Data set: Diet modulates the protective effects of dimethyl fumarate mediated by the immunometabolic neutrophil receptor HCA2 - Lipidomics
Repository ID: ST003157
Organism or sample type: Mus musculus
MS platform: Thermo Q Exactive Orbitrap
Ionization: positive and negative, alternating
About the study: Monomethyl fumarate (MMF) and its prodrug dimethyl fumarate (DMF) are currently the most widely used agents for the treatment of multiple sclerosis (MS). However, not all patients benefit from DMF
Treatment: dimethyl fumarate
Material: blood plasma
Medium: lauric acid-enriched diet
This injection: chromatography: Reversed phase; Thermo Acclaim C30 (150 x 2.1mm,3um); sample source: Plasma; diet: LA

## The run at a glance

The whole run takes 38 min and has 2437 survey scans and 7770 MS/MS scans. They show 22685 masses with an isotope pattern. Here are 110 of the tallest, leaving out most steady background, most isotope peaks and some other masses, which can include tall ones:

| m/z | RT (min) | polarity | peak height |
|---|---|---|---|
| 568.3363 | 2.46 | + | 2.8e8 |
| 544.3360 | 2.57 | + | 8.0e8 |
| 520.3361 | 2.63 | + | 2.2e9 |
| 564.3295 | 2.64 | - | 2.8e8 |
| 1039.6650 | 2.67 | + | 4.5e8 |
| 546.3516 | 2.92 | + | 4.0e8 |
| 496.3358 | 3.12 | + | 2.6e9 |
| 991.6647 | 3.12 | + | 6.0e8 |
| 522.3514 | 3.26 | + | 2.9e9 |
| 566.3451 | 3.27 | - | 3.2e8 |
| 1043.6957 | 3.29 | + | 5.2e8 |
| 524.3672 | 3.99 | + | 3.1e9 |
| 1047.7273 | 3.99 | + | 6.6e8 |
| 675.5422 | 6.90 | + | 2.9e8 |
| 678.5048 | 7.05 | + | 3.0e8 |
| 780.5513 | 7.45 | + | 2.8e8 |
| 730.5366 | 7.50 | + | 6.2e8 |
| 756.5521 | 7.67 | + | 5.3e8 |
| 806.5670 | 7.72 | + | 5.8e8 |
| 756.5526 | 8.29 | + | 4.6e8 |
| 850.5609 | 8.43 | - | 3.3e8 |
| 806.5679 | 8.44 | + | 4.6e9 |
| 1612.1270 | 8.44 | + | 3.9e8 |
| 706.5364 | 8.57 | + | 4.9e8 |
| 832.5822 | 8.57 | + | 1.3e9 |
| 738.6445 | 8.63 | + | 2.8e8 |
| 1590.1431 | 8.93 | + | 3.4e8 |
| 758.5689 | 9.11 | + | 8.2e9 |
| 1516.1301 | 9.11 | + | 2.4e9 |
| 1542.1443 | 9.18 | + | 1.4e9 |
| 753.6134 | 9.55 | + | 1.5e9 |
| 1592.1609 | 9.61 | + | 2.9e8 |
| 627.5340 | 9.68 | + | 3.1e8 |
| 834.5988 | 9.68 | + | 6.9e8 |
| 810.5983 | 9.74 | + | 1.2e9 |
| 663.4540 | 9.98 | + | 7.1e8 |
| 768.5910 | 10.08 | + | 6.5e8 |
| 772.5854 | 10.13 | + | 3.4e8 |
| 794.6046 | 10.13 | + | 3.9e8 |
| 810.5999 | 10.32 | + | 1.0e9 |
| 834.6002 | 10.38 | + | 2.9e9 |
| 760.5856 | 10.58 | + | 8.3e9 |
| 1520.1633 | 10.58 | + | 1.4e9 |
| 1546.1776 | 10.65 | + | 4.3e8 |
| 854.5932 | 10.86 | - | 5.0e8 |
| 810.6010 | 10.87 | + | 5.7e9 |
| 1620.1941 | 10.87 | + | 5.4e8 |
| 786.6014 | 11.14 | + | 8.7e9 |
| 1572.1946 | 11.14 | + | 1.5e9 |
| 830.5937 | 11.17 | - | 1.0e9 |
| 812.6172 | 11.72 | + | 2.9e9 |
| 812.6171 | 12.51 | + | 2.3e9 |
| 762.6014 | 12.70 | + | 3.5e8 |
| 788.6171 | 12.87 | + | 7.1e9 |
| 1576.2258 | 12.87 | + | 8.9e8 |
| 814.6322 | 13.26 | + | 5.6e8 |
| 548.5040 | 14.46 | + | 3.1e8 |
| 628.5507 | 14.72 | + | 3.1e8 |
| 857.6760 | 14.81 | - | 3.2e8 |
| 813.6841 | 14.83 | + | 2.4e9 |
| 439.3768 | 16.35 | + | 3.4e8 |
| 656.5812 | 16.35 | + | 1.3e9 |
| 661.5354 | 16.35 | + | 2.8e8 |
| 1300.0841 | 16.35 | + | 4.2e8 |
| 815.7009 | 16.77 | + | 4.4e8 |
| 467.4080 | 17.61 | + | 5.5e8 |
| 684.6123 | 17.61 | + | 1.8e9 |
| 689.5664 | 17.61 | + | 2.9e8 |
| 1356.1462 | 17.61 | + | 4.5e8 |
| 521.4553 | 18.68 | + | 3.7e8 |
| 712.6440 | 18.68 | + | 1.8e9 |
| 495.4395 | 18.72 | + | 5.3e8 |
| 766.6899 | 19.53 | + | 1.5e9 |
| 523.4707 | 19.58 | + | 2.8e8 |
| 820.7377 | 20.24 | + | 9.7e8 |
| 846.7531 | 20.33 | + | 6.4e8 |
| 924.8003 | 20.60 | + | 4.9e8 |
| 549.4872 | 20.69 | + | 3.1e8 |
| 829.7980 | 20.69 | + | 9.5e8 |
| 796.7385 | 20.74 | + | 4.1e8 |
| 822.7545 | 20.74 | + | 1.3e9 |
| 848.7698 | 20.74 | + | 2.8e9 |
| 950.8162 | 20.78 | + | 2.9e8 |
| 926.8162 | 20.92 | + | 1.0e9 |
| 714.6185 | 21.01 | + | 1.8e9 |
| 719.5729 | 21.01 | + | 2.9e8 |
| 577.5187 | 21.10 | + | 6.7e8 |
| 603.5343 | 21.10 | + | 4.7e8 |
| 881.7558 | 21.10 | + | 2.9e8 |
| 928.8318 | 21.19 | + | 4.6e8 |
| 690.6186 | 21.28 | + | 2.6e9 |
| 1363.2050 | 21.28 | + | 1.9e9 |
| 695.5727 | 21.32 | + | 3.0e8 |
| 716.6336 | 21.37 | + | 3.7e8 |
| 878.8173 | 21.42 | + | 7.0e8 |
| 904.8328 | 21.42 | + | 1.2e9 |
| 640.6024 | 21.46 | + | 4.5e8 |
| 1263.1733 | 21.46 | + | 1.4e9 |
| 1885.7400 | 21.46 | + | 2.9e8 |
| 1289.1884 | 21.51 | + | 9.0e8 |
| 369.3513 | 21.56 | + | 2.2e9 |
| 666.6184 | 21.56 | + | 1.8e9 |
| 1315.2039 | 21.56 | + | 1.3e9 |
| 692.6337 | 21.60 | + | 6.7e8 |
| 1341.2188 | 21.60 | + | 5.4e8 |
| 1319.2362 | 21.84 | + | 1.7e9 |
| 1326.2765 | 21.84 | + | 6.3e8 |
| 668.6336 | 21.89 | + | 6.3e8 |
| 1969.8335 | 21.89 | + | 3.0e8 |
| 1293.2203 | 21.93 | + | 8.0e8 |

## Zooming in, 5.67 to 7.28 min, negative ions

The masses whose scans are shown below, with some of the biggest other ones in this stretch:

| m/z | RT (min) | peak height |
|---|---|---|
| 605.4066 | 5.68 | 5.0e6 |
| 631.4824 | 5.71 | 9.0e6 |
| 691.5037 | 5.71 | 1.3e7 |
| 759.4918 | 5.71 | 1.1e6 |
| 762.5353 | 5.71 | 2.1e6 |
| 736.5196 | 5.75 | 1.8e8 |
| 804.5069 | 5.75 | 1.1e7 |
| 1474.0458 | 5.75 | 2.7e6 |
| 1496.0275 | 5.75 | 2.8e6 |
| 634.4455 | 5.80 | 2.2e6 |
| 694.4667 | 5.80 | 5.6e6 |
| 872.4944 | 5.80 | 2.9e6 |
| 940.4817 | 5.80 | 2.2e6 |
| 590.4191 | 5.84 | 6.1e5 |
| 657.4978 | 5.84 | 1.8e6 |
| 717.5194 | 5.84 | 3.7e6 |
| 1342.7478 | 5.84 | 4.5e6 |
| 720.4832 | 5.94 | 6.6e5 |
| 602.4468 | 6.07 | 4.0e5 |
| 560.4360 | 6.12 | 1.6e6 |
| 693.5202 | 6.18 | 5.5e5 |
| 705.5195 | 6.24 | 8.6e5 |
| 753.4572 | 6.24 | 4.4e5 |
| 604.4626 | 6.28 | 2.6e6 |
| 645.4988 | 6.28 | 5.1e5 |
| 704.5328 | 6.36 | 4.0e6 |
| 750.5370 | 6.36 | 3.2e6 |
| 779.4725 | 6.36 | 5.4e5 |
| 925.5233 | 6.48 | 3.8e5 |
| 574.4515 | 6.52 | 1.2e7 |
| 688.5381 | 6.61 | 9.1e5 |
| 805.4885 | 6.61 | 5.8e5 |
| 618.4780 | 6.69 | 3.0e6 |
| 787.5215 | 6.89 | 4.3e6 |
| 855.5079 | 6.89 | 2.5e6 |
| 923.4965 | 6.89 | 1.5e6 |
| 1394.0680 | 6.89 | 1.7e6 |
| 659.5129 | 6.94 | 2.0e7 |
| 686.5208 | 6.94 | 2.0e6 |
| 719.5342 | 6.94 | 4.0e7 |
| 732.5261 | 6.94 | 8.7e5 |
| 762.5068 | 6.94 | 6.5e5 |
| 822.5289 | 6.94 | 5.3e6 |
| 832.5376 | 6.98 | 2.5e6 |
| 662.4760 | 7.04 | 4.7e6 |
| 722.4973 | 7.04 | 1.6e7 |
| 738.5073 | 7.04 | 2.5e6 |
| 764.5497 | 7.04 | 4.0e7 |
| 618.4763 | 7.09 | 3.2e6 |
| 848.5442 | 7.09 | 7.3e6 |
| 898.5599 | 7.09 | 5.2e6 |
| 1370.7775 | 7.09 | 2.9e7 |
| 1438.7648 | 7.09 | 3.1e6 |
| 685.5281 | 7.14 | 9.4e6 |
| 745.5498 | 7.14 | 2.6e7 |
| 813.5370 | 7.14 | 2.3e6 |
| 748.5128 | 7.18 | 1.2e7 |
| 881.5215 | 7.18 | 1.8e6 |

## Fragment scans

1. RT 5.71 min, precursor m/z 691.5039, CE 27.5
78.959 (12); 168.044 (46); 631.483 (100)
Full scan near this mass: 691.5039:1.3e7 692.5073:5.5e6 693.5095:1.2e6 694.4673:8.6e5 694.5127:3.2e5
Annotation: Lipid SM 30:1;O2 (C35H71N2O6P, [M+HCOO]-); chains and positions are not fixed. (p = 0.97).
Assigned peaks: 78.959 O3P- | 168.044 C4H11NO4P- | 631.483 C34H68N2O6P- (loss of C2H4O2)

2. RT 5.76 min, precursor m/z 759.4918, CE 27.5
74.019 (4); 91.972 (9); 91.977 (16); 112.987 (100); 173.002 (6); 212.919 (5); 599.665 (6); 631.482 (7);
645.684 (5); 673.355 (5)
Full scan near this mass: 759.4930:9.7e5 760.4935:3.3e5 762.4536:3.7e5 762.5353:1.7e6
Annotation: Elutes with scan 1, and the two masses fit one molecule, C35H71N2O6P, as [M+HCOO]- there and [M+HCOO+HCOONa]- here. That would make the ion C37H73N2NaO10P-.

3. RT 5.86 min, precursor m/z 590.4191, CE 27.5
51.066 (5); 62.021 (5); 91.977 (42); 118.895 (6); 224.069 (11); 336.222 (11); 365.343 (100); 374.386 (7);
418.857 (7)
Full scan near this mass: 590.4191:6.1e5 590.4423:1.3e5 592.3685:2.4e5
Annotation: Tentative composition C31H61NO7P-. Another ion of the same compound would help confirm this. (p = 0.85).
Assigned peaks: 224.069 C7H15NO5P- | 365.343 C24H45O2-

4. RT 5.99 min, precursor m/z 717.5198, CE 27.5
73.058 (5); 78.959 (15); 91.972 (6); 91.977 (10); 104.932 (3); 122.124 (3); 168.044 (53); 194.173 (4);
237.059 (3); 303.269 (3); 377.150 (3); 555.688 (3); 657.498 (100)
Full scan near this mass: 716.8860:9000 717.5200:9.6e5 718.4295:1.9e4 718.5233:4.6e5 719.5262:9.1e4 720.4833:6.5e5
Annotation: Lipid: SM 32:2;O2 (C37H73N2O6P, [M+HCOO]-).
Assigned peaks: 78.959 O3P- | 168.044 C4H11NO4P- | 657.498 C36H70N2O6P- (loss of C2H4O2)

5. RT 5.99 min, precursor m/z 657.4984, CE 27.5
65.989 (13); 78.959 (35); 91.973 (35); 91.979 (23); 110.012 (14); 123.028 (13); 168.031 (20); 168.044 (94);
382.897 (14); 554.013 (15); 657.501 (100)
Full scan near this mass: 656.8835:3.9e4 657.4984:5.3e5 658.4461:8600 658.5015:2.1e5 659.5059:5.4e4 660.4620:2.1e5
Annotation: Comes out with scan 4, which has this ion among its fragments, so it may be a piece broken off in the ion source. Going by this scan only: Ion formula C36H70N2O6P-; adduct and structure open. Another ion of the same compound would help confirm this. (p = 0.95).
Assigned peaks: 78.959 O3P- | 168.044 C4H11NO4P- | 657.501 precursor

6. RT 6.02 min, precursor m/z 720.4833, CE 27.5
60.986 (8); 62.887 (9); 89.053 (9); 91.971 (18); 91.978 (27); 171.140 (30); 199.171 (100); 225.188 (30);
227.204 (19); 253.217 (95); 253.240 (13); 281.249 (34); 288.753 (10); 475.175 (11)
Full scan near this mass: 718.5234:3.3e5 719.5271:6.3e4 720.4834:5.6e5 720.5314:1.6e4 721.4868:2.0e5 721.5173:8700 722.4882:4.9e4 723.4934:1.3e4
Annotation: Likely formula C36H70NO8P ([M+HCOO]-, ion C37H71NO10P-). (p = 0.91).
Assigned peaks: 171.140 C10H19O2- | 199.171 C12H23O2- | 225.188 C14H25O2- | 227.204 C14H27O2- | 253.217 C16H29O2- | 281.249 C18H33O2-

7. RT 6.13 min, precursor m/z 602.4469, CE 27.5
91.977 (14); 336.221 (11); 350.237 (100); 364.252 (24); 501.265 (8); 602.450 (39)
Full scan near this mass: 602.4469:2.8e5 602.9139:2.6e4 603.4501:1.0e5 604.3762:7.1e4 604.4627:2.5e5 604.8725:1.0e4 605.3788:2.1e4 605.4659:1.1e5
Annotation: Likely formula C33H65NO6S ([M-H]-, ion C33H64NO6S-). (p = 0.92).
Assigned peaks: 336.221 C16H34NO4S- | 350.237 C17H36NO4S- | 364.252 C18H38NO4S- | 602.450 precursor

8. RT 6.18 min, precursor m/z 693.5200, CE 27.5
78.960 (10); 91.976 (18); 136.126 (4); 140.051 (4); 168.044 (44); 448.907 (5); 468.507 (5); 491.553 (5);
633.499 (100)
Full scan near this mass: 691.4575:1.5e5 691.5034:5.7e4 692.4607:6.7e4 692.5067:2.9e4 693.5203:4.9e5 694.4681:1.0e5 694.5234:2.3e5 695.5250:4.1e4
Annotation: Level 3: SM 30:0;O2 | C35H73N2O6P | [M+HCOO]-.
Assigned peaks: 78.960 O3P- | 140.051 C10H6N- | 168.044 C4H11NO4P- | 633.499 C34H70N2O6P- (loss of C2H4O2)

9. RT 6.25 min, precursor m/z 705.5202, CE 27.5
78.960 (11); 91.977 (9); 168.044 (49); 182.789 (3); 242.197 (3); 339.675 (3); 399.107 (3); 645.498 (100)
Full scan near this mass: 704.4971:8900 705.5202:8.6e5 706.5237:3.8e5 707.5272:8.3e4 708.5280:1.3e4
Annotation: Lipid: SM 31:1;O2 (C36H73N2O6P, [M+HCOO]-).
Assigned peaks: 78.960 O3P- | 168.044 C4H11NO4P- | 645.498 C35H70N2O6P- (loss of C2H4O2)

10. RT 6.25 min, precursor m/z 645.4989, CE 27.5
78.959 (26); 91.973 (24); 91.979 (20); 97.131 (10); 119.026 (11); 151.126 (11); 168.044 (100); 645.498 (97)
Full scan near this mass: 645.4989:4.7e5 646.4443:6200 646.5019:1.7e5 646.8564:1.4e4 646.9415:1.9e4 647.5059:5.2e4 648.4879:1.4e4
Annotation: Likely formula C35H71N2O6P ([M-H]-, ion C35H70N2O6P-). (p = 0.94).
Assigned peaks: 78.959 O3P- | 168.044 C4H11NO4P- | 645.498 precursor

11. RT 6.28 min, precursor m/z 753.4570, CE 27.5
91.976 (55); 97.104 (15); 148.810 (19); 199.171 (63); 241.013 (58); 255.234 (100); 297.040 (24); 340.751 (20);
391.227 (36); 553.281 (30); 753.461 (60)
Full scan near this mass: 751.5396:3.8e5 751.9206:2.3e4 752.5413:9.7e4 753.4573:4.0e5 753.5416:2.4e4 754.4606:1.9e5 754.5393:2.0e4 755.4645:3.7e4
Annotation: phosphatidylinositol; PI 12:0_16:0; C37H71O13P; [M-H]-.
Assigned peaks: 97.104 C7H13- | 199.171 C12H23O2- | 255.234 C16H31O2- | 553.281 C25H46O11P- | 753.461 precursor

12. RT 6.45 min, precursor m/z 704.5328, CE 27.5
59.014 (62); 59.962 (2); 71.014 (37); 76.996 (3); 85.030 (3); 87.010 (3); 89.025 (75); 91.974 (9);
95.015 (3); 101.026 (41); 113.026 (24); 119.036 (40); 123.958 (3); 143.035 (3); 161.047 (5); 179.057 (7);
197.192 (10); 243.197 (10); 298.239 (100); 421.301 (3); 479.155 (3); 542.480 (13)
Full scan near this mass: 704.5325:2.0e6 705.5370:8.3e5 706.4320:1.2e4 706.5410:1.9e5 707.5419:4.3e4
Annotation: Likely formula C38H75NO10 ([M-H]-, ion C38H74NO10-). (p = 0.91).
Assigned peaks: 59.014 C2H3O2- | 71.014 C3H3O2- | 89.025 C3H5O3- | 101.026 C4H5O3- | 113.026 C5H5O3- | 119.036 C4H7O4- | 161.047 C6H9O5- | 179.057 C6H11O6- | 197.192 C13H25O- | 243.197 C14H27O3- | 298.239 C17H32NO3- | 542.480 C32H64NO5-

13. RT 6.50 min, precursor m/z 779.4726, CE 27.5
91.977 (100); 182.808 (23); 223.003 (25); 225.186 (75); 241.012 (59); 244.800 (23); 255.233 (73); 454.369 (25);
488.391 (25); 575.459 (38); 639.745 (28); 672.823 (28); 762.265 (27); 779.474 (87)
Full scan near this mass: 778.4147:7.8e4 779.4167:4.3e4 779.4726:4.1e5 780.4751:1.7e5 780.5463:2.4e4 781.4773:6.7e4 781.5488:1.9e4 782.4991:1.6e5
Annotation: The fragments point to phosphatidylinositol: PI 14:1_16:0, C39H73O13P, [M-H]-.
Assigned peaks: 225.186 C14H25O2- | 241.012 C6H10O8P- | 255.233 C16H31O2- | 779.474 precursor

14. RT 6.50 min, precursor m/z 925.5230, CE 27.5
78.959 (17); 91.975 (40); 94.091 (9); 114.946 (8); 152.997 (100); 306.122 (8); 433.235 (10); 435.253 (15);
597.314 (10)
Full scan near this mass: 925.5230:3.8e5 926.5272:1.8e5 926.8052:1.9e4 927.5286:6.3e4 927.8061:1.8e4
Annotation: Likely formula C45H84O15P2 ([M-H]-, ion C45H83O15P2-). (p = 0.88). Class: Glycerophospholipids.
Assigned peaks: 78.959 O3P- | 152.997 C3H6O5P-

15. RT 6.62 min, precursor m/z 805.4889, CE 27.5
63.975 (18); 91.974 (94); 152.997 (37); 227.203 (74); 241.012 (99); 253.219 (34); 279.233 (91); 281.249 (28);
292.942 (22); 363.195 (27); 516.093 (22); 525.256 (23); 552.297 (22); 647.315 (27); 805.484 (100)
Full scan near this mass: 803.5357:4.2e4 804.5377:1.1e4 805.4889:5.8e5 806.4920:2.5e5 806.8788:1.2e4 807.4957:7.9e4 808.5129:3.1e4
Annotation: [M-H]- of PI 32:2, C41H75O13P (rule-based lipid annotation).
Assigned peaks: 152.997 C3H6O5P- | 227.203 C14H27O2- | 241.012 C6H10O8P- | 253.219 C16H29O2- | 279.233 C18H31O2- | 281.249 C18H33O2- | 805.484 precursor

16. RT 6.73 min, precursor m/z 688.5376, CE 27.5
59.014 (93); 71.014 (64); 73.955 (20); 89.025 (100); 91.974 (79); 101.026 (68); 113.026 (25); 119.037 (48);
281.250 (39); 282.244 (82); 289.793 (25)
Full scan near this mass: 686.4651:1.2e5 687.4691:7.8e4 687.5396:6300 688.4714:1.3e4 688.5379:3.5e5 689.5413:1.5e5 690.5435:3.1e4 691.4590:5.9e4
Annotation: Likely formula C38H75NO9 ([M-H]-, ion C38H74NO9-). (p = 0.92).
Assigned peaks: 59.014 C2H3O2- | 71.014 C3H3O2- | 89.025 C3H5O3- | 101.026 C4H5O3- | 113.026 C5H5O3- | 119.037 C4H7O4- | 281.250 C18H33O2- | 282.244 C17H32NO2-

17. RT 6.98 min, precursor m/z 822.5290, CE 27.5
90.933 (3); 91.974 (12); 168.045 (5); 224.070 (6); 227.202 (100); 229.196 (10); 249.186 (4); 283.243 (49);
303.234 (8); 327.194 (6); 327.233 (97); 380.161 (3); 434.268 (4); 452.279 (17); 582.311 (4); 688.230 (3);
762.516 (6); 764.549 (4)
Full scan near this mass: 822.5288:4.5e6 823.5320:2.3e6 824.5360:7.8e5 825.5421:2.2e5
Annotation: PC 14:0_22:6, C44H76NO8P, [M+HCOO]-; phosphatidylcholine by its class-specific fragments.
Assigned peaks: 224.070 C7H15NO5P- | 227.202 C14H27O2- | 229.196 C17H25- | 249.186 C16H25O2- | 283.243 C21H31- | 303.234 C20H31O2- | 327.194 C14H32O6P-

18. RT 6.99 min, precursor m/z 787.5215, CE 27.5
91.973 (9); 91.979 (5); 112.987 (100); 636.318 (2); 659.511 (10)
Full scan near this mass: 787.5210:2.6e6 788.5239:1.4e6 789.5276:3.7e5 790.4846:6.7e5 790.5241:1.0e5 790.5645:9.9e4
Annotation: Ion formula C39H77N2NaO10P-; adduct and structure open. Another ion of the same compound would help confirm this. (p = 0.94)

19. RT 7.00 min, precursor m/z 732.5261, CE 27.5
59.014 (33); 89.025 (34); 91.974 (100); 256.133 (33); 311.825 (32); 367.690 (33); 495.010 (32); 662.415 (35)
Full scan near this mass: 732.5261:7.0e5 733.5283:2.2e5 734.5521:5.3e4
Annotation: Ion formula C39H74NO11-; adduct and structure open. Another ion of the same compound would help confirm this. (p = 0.96).
Assigned peaks: 59.014 C2H3O2- | 89.025 C3H5O3-

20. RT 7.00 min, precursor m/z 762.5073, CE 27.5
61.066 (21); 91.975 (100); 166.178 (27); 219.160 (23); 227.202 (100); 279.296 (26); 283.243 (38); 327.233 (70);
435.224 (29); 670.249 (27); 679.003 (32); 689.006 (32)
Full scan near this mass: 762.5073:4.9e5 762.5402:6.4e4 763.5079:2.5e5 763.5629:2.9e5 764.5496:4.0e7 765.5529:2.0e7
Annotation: Tentative composition C43H73NO8P-. (p = 0.50).
Assigned peaks: 61.066 C3H9O- | 219.160 C11H23O4- | 227.202 C14H27O2- | 283.243 C21H31-
Candidates for C43H74NO8P [M-H]-, with the chance of each: CCC=CCC=CCC=CCC=CCC=CCC=CCCC(=O)OCC(COP(=O)(O)OCCN(C)C)OC(=O)CCCCCCCCCCCCC, p=13% | CCC=CCC=CCC=CCC=CCC=CCC=CCCC(=O)OC(COC(=O)CCCCCCCCCCCCC)COP(=O)(O)OCCN(C)C, p=5% | other, p=82%

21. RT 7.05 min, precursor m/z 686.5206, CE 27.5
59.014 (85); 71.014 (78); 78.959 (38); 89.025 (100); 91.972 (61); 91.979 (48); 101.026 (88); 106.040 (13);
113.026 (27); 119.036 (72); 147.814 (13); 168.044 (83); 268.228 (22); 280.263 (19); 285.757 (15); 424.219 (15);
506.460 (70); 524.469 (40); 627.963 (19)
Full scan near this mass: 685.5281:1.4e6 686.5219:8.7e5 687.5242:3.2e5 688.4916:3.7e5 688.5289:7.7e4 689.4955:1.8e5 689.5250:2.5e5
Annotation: Lipid HexCer 32:1;O3 (C38H73NO9, [M-H]-); chains and positions are not fixed. (p = 0.92).
Assigned peaks: 59.014 C2H3O2- | 71.014 C3H3O2- | 89.025 C3H5O3- | 101.026 C4H5O3- | 113.026 C5H5O3- | 119.036 C4H7O4- | 268.228 C16H30NO2- | 506.460 C32H60NO3- | 524.469 C32H62NO4-

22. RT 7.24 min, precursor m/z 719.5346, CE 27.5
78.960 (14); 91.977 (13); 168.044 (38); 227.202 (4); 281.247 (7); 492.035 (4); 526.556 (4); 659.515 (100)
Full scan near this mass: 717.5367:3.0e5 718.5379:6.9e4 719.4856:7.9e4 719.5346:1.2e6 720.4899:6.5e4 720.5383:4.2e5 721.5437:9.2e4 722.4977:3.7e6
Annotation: SM 32:1;O2, C37H75N2O6P, [M+HCOO]-; sphingomyelin by its class-specific fragments.
Assigned peaks: 78.960 O3P- | 168.044 C4H11NO4P- | 281.247 C18H33O2- | 526.556 C34H72NO2- | 659.515 C36H72N2O6P- (loss of C2H4O2)

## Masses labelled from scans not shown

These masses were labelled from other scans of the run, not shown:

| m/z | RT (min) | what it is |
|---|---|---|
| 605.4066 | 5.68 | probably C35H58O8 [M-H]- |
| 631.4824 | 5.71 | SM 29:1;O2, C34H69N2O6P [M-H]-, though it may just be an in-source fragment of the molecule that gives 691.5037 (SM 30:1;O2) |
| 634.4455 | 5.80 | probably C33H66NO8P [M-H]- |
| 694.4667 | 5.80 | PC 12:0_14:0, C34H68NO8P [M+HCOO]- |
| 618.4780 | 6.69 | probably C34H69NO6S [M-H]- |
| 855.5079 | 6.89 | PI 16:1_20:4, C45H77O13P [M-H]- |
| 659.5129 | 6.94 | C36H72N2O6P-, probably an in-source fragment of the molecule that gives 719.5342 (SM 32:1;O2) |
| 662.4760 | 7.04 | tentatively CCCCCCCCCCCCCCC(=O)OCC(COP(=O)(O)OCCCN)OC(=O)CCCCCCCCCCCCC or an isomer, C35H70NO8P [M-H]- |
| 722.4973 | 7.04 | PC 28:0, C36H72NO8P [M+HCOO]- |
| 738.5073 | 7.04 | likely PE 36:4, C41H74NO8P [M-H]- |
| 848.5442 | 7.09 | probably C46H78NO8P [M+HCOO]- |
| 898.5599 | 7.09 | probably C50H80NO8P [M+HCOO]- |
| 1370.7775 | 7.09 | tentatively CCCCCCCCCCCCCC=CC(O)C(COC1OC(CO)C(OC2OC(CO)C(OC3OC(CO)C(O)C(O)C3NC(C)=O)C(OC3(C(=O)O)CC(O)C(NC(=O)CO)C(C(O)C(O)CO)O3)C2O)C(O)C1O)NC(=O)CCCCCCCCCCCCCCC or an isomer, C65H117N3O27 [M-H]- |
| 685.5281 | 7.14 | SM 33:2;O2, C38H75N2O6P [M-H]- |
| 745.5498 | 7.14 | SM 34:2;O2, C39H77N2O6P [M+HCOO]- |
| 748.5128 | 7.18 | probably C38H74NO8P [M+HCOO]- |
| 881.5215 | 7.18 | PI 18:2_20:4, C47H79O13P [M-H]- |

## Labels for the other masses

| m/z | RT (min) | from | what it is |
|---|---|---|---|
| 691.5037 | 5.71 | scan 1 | SM 30:1;O2, C35H71N2O6P [M+HCOO]- |
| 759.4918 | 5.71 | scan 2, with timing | probably [M+HCOO+HCOONa]- of the molecule that gives 691.5037 (SM 30:1;O2) |
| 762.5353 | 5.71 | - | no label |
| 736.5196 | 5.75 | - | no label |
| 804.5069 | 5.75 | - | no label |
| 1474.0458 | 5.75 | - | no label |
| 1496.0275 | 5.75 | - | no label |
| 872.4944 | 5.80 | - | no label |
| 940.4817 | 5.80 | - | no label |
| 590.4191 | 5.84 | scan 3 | tentatively C31H61NO7P- |
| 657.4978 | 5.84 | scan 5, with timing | C36H70N2O6P-, probably an in-source fragment of the molecule that gives 717.5194 (SM 32:2;O2) |
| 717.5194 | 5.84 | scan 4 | SM 32:2;O2, C37H73N2O6P [M+HCOO]- |
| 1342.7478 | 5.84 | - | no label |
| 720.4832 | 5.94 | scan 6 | probably C36H70NO8P [M+HCOO]- |
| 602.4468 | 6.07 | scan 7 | probably C33H65NO6S [M-H]- |
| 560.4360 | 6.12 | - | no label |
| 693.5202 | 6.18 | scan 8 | SM 30:0;O2, C35H73N2O6P [M+HCOO]- |
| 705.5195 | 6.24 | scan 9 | SM 31:1;O2, C36H73N2O6P [M+HCOO]- |
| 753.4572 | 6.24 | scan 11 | PI 12:0_16:0, C37H71O13P [M-H]- |
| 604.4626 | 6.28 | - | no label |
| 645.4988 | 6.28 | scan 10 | probably C35H71N2O6P [M-H]- |
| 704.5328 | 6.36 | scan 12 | probably C38H75NO10 [M-H]- |
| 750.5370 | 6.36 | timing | probably [M+HCOO]- of the molecule that gives 704.5328 (C38H75NO10) |
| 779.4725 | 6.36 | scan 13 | PI 14:1_16:0, C39H73O13P [M-H]- |
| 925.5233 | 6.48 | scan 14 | probably C45H84O15P2 [M-H]- |
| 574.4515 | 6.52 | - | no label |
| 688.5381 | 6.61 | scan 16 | probably C38H75NO9 [M-H]- |
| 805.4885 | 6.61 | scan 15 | PI 32:2, C41H75O13P [M-H]- |
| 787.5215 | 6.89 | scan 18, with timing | probably [M+HCOO+HCOONa]- of the molecule that gives 719.5342 (SM 32:1;O2) |
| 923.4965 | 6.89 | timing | probably [M-H+HCOONa]- of the molecule that gives 855.5079 (PI 16:1_20:4) |
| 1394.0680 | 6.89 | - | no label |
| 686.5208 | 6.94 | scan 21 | HexCer 32:1;O3, C38H73NO9 [M-H]- |
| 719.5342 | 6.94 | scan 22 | SM 32:1;O2, C37H75N2O6P [M+HCOO]- |
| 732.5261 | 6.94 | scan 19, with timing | probably [M+HCOO]- of the molecule that gives 686.5208 (HexCer 32:1;O3) |
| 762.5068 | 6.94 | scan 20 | tentatively C43H73NO8P- |
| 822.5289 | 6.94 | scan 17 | PC 14:0_22:6, C44H76NO8P [M+HCOO]- |
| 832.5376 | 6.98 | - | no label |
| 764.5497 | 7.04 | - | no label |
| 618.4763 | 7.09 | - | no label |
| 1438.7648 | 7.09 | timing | probably [M-H+HCOONa]- of the molecule that gives 1370.7775 (C65H117N3O27) |
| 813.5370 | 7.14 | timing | probably [M+HCOO+HCOONa]- of the molecule that gives 745.5498 (SM 34:2;O2) |

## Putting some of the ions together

- At 5.71 min, 2 masses probably come from one molecule, SM 30:1;O2 (C35H71N2O6P): 691.5037 [M+HCOO]- and 759.4918 [M+HCOO+HCOONa]-.
- At 5.84 min, 2 masses probably come from one molecule, SM 32:2;O2 (C37H73N2O6P): 717.5194 [M+HCOO]- and 657.4978 fragment.
- At 6.36 min, 2 masses probably come from one molecule, C38H75NO10: 704.5328 [M-H]- and 750.5370 [M+HCOO]-.
- At 6.89 min, 2 masses probably come from one molecule, PI 16:1_20:4 (C45H77O13P): 855.5079 [M-H]- and 923.4965 [M-H+HCOONa]-.
- At 6.94 min, 3 masses probably come from one molecule, SM 32:1;O2 (C37H75N2O6P): 719.5342 [M+HCOO]-, 787.5215 [M+HCOO+HCOONa]- and 659.5129 fragment.
- At 6.94 min, 2 masses probably come from one molecule, HexCer 32:1;O3 (C38H73NO9): 686.5208 [M-H]- and 732.5261 [M+HCOO]-.
- At 7.09 min, 2 masses probably come from one molecule, tentatively CCCCCCCCCCCCCC=CC(O)C(COC1OC(CO)C(OC2OC(CO)C(OC3OC(CO)C(O)C(O)C3NC(C)=O)C(OC3(C(=O)O)CC(O)C(NC(=O)CO)C(C(O)C(O)CO)O3)C2O)C(O)C1O)NC(=O)CCCCCCCCCCCCCCC or an isomer (C65H117N3O27): 1370.7775 [M-H]- and 1438.7648 [M-H+HCOONa]-.
- At 7.14 min, 2 masses probably come from one molecule, SM 34:2;O2 (C39H77N2O6P): 745.5498 [M+HCOO]- and 813.5370 [M+HCOO+HCOONa]-.